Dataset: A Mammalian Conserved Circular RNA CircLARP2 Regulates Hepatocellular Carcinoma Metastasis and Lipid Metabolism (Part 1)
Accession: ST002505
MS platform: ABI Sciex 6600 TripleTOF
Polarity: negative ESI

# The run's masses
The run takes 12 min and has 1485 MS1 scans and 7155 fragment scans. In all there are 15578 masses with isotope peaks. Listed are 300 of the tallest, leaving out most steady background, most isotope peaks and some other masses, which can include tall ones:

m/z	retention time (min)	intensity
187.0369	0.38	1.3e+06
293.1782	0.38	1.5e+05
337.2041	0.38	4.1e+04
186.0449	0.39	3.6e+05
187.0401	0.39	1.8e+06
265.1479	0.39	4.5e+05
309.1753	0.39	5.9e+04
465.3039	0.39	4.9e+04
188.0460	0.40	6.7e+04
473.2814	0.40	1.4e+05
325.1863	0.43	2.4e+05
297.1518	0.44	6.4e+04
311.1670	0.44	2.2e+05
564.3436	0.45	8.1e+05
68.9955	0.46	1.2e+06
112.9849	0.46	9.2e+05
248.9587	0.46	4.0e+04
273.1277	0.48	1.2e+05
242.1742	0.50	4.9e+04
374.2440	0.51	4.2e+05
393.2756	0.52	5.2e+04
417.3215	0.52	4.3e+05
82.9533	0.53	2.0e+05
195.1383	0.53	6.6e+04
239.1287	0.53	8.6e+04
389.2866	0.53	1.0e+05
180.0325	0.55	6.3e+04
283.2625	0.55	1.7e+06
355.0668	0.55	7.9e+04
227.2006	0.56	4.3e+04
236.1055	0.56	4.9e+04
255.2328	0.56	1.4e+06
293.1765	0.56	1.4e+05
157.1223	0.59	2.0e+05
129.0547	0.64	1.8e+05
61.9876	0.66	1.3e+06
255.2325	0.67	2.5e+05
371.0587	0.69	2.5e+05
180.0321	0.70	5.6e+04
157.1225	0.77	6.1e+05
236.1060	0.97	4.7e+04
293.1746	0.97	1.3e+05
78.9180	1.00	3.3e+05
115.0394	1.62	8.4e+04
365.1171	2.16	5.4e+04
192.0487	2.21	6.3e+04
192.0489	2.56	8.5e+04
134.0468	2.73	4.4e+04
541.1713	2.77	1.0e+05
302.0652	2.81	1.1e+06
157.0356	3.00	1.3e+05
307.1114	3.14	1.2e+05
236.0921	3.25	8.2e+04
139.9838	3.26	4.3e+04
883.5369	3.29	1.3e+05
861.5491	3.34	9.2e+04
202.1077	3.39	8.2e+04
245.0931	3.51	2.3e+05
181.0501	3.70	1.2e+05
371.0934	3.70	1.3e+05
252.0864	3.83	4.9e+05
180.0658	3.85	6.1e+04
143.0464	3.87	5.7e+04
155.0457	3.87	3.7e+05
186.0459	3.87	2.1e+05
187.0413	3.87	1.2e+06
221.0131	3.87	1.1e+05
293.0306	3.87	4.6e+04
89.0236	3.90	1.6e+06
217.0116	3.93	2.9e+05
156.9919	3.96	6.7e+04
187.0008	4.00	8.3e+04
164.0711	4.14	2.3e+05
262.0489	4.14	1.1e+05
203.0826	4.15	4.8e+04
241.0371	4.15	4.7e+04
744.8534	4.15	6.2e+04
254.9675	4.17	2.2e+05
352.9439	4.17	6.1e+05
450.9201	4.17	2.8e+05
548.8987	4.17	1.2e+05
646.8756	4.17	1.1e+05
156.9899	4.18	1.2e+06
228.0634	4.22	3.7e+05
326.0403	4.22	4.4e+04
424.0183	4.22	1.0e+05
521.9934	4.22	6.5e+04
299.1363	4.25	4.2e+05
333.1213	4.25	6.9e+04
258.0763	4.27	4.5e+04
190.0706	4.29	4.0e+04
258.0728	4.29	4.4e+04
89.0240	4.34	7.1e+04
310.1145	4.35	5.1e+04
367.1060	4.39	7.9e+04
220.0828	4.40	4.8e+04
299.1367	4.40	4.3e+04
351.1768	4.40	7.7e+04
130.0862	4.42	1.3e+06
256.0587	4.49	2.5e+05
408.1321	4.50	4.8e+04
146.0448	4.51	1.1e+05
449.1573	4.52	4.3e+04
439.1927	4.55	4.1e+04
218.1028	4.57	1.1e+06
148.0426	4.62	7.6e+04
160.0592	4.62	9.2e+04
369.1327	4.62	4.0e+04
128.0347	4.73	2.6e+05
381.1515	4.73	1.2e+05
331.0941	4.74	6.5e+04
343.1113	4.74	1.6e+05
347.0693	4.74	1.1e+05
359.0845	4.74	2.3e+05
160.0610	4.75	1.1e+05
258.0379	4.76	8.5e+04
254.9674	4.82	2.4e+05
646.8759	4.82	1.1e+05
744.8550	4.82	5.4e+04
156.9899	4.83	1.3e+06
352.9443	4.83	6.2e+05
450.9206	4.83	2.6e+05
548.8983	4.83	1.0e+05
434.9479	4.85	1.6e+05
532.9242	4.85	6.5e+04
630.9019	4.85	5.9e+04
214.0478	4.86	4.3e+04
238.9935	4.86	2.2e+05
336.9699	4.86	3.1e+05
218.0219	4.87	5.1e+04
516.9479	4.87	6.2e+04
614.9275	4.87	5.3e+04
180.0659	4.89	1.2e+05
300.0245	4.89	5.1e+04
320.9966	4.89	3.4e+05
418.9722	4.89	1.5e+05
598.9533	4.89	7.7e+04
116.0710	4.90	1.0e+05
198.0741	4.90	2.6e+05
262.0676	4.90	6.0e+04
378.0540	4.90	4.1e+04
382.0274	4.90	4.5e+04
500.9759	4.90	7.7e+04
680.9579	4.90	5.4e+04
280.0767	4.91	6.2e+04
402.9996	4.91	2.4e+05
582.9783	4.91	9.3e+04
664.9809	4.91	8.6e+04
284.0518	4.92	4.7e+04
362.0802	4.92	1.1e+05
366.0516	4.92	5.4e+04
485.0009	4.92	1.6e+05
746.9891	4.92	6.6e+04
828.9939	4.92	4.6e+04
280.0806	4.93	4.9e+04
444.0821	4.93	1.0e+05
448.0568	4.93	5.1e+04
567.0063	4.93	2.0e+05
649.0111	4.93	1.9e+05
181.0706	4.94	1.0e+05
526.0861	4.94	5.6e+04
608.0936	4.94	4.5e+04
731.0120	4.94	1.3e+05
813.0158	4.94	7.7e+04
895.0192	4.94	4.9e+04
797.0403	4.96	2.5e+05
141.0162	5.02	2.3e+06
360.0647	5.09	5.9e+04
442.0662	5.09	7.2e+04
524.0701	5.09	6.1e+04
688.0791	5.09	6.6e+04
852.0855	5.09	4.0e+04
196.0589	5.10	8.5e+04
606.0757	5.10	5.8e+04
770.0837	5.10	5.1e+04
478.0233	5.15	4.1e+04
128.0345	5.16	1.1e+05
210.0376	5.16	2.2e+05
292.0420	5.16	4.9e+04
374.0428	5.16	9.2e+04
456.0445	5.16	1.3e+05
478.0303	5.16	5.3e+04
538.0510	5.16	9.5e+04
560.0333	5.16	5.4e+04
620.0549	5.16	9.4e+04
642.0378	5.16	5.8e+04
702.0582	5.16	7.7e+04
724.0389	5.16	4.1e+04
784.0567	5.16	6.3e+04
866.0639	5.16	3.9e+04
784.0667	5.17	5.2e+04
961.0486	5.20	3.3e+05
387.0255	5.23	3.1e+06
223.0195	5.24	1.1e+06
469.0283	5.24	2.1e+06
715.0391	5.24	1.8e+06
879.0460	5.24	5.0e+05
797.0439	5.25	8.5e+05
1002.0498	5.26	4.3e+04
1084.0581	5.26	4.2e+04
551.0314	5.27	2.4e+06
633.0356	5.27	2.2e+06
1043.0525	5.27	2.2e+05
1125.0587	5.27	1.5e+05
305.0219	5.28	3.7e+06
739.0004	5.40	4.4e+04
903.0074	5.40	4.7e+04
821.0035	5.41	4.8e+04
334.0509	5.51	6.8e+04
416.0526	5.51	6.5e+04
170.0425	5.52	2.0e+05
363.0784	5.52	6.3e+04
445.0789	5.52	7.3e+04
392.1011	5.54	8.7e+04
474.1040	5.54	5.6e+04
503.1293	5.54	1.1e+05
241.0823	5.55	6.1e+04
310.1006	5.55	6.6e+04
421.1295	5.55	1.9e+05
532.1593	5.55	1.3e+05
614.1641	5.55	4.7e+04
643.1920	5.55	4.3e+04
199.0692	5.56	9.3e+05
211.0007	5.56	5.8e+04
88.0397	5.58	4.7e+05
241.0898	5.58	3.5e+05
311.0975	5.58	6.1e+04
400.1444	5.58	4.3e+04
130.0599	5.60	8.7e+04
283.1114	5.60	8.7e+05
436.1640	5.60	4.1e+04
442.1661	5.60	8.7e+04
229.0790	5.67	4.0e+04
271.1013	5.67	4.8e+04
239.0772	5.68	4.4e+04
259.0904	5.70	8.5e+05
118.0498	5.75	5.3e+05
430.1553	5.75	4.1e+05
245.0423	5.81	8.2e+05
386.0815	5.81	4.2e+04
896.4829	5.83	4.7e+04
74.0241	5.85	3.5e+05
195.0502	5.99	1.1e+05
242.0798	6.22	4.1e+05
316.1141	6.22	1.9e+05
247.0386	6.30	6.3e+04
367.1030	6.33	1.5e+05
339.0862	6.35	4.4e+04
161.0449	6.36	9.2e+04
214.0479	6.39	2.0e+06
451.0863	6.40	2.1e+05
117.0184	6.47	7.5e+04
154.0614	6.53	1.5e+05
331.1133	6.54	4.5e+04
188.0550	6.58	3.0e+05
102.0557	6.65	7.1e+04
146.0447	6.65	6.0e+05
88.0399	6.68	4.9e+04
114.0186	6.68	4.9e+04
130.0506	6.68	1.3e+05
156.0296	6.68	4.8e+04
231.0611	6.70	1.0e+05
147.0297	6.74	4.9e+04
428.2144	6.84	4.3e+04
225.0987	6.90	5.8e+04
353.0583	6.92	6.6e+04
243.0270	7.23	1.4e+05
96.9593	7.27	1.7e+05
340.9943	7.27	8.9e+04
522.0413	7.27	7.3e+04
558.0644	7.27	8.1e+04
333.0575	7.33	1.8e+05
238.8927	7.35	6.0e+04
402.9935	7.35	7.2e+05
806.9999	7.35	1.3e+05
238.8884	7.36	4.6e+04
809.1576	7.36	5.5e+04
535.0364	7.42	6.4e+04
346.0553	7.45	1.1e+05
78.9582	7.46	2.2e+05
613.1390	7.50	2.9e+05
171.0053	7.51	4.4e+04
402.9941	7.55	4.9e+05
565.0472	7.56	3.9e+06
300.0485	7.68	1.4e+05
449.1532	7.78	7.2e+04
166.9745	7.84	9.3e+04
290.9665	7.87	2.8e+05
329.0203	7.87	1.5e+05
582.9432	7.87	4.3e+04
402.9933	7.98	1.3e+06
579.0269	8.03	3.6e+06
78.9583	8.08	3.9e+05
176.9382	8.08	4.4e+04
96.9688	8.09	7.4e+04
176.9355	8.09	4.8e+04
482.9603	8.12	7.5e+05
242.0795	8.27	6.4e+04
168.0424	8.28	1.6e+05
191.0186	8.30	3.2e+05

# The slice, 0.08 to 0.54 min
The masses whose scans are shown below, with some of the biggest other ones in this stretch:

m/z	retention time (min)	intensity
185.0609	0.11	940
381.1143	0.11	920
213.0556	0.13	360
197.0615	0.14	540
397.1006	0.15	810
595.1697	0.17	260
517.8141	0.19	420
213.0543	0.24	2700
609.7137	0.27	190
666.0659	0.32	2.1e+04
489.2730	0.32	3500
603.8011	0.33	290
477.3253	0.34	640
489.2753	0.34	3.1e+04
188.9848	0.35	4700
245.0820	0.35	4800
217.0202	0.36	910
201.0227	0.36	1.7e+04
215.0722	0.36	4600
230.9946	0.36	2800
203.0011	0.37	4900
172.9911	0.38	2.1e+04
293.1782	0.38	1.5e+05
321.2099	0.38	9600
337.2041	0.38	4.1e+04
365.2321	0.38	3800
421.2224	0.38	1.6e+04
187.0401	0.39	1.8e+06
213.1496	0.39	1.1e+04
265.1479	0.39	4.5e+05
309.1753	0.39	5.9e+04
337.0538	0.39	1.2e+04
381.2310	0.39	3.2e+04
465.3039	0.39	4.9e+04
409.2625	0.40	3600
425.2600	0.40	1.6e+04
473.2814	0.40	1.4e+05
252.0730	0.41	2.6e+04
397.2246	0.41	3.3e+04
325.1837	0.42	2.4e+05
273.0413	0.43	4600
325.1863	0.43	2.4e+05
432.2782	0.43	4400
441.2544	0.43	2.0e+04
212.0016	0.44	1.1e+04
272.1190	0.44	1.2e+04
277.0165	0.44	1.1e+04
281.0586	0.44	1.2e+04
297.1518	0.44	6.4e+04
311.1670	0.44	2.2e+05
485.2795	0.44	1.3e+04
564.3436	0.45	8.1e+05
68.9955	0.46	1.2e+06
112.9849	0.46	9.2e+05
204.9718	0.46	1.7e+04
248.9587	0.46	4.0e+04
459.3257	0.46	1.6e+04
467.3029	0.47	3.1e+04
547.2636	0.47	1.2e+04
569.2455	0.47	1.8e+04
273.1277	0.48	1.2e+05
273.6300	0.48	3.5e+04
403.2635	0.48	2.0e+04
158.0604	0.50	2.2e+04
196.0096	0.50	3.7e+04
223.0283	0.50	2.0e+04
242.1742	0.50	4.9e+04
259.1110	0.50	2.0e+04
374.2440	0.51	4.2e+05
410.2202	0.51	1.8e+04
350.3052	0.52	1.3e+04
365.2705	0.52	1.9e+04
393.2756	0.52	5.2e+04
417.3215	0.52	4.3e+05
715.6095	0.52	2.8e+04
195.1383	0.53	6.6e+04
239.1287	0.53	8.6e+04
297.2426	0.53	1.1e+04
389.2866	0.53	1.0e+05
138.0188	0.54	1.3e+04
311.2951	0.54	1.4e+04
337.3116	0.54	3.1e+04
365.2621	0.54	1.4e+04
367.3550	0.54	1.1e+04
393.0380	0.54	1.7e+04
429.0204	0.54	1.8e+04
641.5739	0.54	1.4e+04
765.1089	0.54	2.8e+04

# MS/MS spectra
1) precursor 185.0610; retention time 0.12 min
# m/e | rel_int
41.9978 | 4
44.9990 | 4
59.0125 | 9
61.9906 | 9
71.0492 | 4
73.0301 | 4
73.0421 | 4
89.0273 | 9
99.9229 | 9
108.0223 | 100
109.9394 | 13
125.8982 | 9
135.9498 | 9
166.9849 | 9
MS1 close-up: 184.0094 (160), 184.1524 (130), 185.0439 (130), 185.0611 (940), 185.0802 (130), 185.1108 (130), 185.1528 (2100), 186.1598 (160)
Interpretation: Tentative composition C12H9O2-. Confidence 0.79. The spectrum may be mixed.
Assigned peaks: 44.9990 = CHO2-; 108.0223 = C6H4O2-•
Possible structures for C12H10O2 [M-H]- (probability): 4-Phenoxyphenol, Oc1ccc(Oc2ccccc2)cc1, p=0.22; 4,4'-Biphenol, Oc1ccc(-c2ccc(O)cc2)cc1, p=0.08; biphenyl-2,3-diol, Oc1cccc(-c2ccccc2)c1O, p=0.06; 2-phenoxyphenol, Oc1ccccc1Oc1ccccc1, p=0.03; none of these, p=0.61

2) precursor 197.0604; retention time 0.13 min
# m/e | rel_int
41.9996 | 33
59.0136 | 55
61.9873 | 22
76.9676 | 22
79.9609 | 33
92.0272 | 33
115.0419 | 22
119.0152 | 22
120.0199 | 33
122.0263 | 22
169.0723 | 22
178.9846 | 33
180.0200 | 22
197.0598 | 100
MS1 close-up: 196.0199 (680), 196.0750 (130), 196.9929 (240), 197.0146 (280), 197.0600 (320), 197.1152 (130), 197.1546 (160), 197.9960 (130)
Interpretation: Tentative composition C13H9O2-. Some main peaks are unassigned, so the spectrum may be mixed. The spectrum may be mixed.

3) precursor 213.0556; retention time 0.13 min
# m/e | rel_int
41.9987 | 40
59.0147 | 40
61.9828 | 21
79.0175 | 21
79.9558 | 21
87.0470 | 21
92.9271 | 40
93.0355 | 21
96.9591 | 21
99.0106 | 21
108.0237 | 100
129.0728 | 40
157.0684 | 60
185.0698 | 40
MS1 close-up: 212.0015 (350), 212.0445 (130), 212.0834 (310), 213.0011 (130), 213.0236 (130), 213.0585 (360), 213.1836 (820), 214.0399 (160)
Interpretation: Ion formula C13H9O3-; adduct and structure open. A better scan would help confirm this. Some main peaks are unassigned, so the spectrum may be mixed. The spectrum may be mixed.

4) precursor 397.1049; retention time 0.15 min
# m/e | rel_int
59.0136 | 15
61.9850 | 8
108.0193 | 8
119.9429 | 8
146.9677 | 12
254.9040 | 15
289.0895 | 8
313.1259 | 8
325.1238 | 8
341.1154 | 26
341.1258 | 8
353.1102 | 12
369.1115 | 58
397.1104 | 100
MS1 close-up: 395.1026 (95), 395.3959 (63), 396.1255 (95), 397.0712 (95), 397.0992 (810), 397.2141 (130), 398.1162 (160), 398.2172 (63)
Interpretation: Mass differences fit CO to 369.1115. Fragments with one fitting formula: 108.0193 C4H2N3O-, 59.0136 C2H3O2-.

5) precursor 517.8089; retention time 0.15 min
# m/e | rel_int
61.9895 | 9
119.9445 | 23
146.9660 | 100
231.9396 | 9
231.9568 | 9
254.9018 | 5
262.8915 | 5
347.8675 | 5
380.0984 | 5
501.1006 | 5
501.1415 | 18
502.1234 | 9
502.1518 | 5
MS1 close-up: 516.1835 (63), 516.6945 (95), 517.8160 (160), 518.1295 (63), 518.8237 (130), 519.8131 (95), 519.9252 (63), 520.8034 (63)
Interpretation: Likely inorganic or metal-containing ion. Confidence 0.65.

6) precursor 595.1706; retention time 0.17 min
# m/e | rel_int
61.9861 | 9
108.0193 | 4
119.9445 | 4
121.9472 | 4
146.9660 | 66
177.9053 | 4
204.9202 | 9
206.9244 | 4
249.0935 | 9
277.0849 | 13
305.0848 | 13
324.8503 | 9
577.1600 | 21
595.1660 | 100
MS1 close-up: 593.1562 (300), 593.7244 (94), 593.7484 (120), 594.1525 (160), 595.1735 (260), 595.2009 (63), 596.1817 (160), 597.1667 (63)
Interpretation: Mass differences fit H2O to 577.1600. Fragments with one fitting formula: 108.0193 C4H2N3O-.

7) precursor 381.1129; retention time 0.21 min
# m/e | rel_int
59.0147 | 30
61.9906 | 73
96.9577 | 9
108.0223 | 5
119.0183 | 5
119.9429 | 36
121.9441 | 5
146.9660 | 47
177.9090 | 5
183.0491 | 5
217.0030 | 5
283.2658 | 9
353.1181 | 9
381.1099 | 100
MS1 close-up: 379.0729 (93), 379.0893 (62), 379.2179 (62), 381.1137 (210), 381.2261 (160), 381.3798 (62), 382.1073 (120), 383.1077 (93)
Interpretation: Fragments with one fitting formula: 59.0147 C2H3O2-. The spectrum may be mixed.

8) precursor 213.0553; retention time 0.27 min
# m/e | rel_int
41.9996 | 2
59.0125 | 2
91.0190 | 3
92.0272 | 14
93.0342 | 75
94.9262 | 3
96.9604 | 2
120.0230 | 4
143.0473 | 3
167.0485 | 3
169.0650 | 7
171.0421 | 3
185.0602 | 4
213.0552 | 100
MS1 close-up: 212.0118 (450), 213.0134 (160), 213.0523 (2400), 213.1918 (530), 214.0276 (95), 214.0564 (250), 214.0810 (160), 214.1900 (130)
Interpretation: Ion C13H9O3-, likely [M-H]- of C13H10O3; structure open. A better scan would help confirm this. Confidence 0.81.
Assigned peaks: 92.0272 = C6H4O-•; 93.0342 = C6H5O-; 169.0650 = C12H9O- (CO2 lost); 185.0602 = C12H9O2- (CO lost)
Possible structures for C13H10O3 [M-H]- (probability): 4,4'-Dihydroxybenzophenone, O=C(c1ccc(O)cc1)c1ccc(O)cc1, p=0.24; none of these, p=0.76

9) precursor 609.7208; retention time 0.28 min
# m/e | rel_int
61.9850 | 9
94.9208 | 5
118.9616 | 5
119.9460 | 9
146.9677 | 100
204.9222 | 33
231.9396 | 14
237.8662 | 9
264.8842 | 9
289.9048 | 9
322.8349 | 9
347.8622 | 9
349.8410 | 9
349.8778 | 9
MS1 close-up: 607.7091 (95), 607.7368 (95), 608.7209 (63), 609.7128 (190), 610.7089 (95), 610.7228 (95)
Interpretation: Likely inorganic or metal-containing ion. Confidence 0.65.

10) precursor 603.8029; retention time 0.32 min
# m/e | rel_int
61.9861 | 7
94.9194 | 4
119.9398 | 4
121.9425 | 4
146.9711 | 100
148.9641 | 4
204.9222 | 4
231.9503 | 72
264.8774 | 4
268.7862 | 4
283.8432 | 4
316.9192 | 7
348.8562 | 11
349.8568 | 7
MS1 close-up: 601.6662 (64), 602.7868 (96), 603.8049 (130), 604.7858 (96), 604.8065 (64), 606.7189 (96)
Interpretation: Likely inorganic or metal-containing ion. Confidence 0.65.

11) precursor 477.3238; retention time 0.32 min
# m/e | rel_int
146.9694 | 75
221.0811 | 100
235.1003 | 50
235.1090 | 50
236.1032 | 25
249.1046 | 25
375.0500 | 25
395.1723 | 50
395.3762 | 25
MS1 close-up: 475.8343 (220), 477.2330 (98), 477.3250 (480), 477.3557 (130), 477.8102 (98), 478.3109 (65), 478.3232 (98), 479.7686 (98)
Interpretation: Tentative composition C28H45O6-. A better scan would help confirm this. Some main peaks are unassigned, so the spectrum may be mixed.

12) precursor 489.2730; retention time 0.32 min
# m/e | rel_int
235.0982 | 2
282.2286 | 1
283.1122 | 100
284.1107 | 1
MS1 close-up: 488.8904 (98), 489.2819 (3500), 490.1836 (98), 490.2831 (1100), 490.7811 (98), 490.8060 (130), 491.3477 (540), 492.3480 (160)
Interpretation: Tentative composition C28H42O5P-. A better scan would help confirm this.

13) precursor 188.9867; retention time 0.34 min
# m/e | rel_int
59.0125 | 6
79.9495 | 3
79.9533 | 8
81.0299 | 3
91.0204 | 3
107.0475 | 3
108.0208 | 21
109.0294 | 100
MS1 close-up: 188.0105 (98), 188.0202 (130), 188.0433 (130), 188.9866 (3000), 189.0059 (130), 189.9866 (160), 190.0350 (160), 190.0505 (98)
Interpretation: Ion C6H5O5S-, likely [M-H]- of C6H6O5S; structure open. Confidence 0.89.
Assigned peaks: 108.0208 = C6H4O2-•; 109.0294 = C6H5O2- (SO3 lost)
Possible structures for C6H6O5S [M-H]- (probability): Quinol sulfate, O=S(=O)(O)Oc1ccc(O)cc1, p=0.19; Dobesilic acid, O=S(=O)(O)c1cc(O)ccc1O, p=0.09; resorcinol sulfate, O=S(=O)(O)Oc1cccc(O)c1, p=0.06; none of these, p=0.66

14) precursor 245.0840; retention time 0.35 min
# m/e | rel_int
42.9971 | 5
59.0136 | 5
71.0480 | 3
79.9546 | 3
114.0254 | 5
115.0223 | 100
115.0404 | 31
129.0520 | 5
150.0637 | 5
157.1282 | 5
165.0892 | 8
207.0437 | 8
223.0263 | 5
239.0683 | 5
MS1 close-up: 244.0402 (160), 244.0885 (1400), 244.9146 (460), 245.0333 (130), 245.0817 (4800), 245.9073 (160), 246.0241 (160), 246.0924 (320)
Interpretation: Fragments with one fitting formula: 115.0404 C5H7O3-, 59.0136 C2H3O2-.

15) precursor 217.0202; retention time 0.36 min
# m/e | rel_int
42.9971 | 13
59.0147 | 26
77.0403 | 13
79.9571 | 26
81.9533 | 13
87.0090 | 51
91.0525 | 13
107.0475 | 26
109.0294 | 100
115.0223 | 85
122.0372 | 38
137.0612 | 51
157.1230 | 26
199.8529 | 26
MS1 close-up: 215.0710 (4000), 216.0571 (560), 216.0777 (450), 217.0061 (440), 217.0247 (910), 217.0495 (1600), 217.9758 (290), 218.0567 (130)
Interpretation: Fragments with one fitting formula: 77.0403 C6H5-, 59.0147 C2H3O2-.

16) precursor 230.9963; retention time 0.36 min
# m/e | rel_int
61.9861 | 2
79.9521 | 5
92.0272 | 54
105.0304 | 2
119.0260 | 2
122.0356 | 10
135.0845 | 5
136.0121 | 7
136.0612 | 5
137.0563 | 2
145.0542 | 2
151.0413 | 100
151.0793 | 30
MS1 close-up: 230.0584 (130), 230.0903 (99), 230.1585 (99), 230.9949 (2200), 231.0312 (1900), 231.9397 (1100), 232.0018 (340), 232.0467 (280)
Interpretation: Ion formula C8H7O6S-; adduct and structure open. A better scan would help confirm this.

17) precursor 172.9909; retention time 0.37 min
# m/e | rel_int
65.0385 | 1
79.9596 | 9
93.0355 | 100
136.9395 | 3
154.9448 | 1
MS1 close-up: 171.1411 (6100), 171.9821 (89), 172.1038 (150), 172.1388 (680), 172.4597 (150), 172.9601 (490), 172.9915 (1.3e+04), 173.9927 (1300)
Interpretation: Ion formula C6H5O4S-; adduct and structure open. A better scan would help confirm this.

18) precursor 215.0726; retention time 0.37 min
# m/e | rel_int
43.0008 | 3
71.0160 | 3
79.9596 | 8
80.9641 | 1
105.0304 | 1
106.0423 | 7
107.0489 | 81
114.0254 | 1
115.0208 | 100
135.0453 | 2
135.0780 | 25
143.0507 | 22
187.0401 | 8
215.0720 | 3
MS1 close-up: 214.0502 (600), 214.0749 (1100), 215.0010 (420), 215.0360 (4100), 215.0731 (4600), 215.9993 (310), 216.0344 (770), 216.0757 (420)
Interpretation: Tentative composition C13H11O3-. Possibly formed in the source. Some main peaks are unassigned, so the spectrum may be mixed. The spectrum may be mixed.

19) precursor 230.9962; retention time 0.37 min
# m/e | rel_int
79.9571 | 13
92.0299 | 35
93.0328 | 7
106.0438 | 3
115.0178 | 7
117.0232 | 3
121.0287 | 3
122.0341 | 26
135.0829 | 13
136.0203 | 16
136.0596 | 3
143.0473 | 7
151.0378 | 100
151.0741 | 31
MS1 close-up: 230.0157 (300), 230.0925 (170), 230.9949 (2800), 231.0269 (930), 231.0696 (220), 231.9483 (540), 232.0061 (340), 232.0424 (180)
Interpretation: Ion formula C8H7O6S-; adduct and structure open. A better scan would help confirm this. Some main peaks are unassigned, so the spectrum may be mixed.

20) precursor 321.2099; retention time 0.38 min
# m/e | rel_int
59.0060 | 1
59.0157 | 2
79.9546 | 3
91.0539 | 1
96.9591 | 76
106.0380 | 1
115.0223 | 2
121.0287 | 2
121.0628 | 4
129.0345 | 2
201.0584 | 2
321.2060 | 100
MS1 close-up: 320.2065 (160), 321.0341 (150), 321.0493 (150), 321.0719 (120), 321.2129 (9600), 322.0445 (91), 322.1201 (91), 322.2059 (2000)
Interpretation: Tentative formulas, best first: C16H33O4S-, score 0.73. The first would be C16H34O4S as [M-H]-.

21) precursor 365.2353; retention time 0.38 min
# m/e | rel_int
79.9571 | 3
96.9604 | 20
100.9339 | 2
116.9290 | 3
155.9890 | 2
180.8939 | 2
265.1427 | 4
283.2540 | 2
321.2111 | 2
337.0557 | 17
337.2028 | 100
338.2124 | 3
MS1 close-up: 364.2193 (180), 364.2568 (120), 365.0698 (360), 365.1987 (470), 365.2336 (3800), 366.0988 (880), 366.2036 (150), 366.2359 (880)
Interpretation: Tentative composition C18H37O5S-. This ion alone may not settle the call. Confidence 0.83.
Assigned peaks: 96.9604 = HO4S-; 337.2028 = C16H33O5S- (C2H4 lost)

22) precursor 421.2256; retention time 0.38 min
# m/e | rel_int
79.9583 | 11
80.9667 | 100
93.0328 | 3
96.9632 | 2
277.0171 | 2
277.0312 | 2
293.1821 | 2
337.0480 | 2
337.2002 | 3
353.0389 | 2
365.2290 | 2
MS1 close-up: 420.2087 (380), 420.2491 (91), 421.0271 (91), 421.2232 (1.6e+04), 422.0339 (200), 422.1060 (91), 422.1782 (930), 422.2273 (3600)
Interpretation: Ion formula C20H37O7S-; adduct and structure open. A better scan would help confirm this.

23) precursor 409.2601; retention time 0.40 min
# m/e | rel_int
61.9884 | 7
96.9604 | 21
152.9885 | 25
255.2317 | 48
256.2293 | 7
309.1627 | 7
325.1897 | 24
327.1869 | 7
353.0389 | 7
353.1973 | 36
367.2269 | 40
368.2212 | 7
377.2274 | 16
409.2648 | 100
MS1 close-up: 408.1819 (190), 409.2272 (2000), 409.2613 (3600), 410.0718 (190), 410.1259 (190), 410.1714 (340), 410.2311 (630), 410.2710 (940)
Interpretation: Tentative formulas, best first: C24H33N4O2-, score 0.15. Mass differences fit C4H8 to 353.1973.

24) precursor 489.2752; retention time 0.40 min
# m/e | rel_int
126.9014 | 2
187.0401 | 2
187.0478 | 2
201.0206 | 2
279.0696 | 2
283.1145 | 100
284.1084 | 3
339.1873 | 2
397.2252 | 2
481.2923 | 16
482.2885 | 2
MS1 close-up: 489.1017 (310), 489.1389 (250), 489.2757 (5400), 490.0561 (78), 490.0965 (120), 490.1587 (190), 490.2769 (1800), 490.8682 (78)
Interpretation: Ion formula C28H42O5P-; adduct and structure open. A better scan would help confirm this. Some main peaks are unassigned, so the spectrum may be mixed.

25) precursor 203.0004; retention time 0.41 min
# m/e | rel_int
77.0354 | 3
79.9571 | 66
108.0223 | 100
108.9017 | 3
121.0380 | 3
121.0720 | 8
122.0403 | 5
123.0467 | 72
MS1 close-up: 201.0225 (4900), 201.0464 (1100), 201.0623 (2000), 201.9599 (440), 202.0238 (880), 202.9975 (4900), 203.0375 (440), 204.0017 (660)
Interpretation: Ion C7H7O5S-, likely [M-H]- of C7H8O5S; structure open. Confidence 0.90. Class: Organic sulfuric acids and derivatives. A better scan would help confirm this.
Assigned peaks: 108.0223 = C6H4O2-•

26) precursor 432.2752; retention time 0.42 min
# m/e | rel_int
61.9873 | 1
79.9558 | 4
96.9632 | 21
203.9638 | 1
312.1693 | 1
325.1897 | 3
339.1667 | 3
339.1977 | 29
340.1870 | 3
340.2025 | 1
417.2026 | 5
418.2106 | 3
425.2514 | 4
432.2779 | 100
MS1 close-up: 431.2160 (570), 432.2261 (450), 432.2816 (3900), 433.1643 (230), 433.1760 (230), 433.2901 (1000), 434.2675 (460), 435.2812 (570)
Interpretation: Tentative composition C25H38NO5-.

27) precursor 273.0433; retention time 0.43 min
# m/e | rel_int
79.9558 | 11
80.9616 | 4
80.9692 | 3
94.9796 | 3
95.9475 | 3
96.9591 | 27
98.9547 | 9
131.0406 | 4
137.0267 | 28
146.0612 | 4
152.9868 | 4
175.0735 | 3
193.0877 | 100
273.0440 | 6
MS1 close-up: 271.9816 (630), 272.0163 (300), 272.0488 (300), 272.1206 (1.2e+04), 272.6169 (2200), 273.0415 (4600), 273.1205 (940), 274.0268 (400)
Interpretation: Ion C11H13O6S-, likely [M-H]- of C11H14O6S; structure open. Confidence 0.80.
Assigned peaks: 96.9591 = HO4S-; 137.0267 = C4H9O3S-; 152.9868 = C3H5O5S-; 193.0877 = C11H13O3- (SO3 lost); 273.0440 = C11H13O6S- precursor

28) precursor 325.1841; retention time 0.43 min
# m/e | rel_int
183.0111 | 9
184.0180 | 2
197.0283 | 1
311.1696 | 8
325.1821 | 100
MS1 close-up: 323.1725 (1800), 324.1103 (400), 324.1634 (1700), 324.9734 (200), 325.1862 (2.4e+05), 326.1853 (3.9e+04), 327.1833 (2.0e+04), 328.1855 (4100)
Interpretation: Ion C18H29O3S-, likely [M-H]- of C18H30O3S; structure open. Confidence 0.99. Class: Benzene and substituted derivatives.
Assigned peaks: 183.0111 = C8H7O3S-; 197.0283 = C9H9O3S-; 311.1696 = C17H27O3S- (CH2 lost); 325.1821 = C18H29O3S- precursor
Possible structures for C18H30O3S [M-H]- (probability): 4-dodecan-2-ylbenzenesulfonic acid, CCCCCCCCCCC(C)c1ccc(S(=O)(=O)O)cc1, p=0.13; Dodecylbenzenesulfonic acid, CCCCCCCCCCCCc1ccc(S(=O)(=O)O)cc1, p=0.10; 4-dodecan-3-ylbenzenesulfonic acid, CCCCCCCCCC(CC)c1ccc(S(=O)(=O)O)cc1, p=0.07; none of these, p=0.70

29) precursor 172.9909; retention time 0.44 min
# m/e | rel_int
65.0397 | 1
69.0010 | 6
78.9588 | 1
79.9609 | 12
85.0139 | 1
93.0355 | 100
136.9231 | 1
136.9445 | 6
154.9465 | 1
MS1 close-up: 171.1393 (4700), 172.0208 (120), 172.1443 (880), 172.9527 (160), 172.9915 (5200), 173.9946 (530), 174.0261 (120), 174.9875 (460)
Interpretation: Ion formula C6H5O4S-; adduct and structure open. A better scan would help confirm this.

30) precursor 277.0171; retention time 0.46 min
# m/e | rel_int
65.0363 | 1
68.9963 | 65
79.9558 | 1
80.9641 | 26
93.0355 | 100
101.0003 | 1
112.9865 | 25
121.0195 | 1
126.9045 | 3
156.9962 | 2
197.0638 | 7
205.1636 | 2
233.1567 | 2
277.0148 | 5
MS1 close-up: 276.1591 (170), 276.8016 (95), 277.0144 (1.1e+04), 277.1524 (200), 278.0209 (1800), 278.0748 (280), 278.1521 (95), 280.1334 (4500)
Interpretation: Ion formula C13H9O5S-; adduct and structure open. A better scan would help confirm this.

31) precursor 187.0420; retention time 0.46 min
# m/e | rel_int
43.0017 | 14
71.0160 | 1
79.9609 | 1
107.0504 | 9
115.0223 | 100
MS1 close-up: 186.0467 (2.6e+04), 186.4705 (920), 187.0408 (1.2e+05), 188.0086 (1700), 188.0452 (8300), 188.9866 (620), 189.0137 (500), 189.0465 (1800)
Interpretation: Tentative formulas, best first: C8H11O3S-, score 0.25.

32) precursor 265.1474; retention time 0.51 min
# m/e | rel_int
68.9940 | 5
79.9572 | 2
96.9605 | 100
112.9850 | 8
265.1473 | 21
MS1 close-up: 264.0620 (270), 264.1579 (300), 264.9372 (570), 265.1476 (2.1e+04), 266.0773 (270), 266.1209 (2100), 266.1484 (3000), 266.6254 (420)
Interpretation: Dodecyl sulfate, CCCCCCCCCCCCOS(=O)(=O)O or a close isomer (C12H26O4S, [M-H]-). Confidence 0.91. Class: Organic sulfuric acids and derivatives.
Assigned peaks: 96.9605 = HO4S-; 265.1473 = C12H25O4S- precursor

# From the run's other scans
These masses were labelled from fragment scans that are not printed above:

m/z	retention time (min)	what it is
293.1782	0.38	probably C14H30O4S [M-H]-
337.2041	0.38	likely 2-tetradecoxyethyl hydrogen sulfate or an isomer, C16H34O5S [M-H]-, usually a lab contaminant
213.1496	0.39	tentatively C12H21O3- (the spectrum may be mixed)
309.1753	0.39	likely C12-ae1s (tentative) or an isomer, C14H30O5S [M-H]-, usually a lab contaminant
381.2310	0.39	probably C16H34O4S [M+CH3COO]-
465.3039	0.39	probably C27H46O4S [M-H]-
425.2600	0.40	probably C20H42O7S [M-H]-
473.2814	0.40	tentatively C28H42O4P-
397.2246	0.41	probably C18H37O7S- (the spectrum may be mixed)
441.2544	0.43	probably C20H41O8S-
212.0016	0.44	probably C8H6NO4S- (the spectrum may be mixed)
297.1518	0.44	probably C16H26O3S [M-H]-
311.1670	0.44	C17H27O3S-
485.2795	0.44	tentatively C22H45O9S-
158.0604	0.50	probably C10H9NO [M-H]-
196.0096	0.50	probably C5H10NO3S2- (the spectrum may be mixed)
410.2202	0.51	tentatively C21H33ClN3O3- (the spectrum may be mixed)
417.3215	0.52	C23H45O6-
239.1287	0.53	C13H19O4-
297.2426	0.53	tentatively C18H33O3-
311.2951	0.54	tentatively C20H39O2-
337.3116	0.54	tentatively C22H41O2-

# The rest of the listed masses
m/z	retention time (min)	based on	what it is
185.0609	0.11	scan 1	tentatively C12H9O2- (the spectrum may be mixed)
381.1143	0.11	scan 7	no label
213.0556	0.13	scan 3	probably C13H9O3- (the spectrum may be mixed)
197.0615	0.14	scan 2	tentatively C13H9O2- (the spectrum may be mixed)
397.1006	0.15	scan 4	no label
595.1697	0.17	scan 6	no label
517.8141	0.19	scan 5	probably an inorganic or metal-containing ion
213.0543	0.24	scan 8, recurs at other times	probably C13H10O3 [M-H]- (perhaps background, or a peak's tail)
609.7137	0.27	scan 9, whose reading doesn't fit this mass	no label
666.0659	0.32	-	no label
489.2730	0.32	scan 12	tentatively C28H42O5P-
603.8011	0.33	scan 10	probably an inorganic or metal-containing ion
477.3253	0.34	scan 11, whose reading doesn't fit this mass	no label
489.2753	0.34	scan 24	probably C28H42O5P- (the spectrum may be mixed)
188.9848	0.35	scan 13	probably C6H6O5S [M-H]-
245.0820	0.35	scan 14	no label
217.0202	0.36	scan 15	no label
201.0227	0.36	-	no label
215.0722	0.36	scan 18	tentatively C13H11O3- (the spectrum may be mixed)
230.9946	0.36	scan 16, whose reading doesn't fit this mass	no label
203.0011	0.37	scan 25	probably C7H8O5S [M-H]-
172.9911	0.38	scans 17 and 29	probably C6H5O4S-
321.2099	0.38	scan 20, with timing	probably [M-H]- of the molecule that gives 381.2310 (C16H34O4S)
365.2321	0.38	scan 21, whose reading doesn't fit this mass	no label
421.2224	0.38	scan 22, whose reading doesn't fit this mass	no label
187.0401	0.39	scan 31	no label
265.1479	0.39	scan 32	Dodecyl sulfate or an isomer, C12H26O4S [M-H]-, usually a lab contaminant
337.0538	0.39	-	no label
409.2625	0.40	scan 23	no label
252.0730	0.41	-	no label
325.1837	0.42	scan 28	probably C18H30O3S [M-H]-
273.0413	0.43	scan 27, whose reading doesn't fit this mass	no label
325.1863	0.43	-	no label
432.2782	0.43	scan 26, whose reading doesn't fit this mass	no label
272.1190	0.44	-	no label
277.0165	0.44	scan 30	probably C13H9O5S-
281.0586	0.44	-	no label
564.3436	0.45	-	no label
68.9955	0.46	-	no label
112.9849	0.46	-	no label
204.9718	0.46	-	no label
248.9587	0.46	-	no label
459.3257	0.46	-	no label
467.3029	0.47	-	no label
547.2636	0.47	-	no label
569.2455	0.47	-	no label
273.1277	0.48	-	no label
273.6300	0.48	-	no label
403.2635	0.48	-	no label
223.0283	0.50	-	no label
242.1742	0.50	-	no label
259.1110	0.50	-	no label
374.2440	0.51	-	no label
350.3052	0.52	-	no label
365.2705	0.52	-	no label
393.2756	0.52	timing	probably [M+Cl]- of the molecule that gives 417.3215 (C21H42O4)
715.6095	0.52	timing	probably [2M-H]- of the molecule that gives 417.3215 (C21H42O4)
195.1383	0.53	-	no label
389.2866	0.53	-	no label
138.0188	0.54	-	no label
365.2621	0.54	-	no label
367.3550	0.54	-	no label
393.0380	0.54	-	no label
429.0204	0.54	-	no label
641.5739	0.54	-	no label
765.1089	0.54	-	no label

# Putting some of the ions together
- At 0.39 min, 2 masses probably come from one molecule, C16H34O4S: 381.2310 [M+CH3COO]- and 321.2099 [M-H]-.
- At 0.52 min, 3 masses probably come from one molecule, C21H42O4: 417.3215 [M+CH3COO]-, 393.2756 [M+Cl]- and 715.6095 [2M-H]-.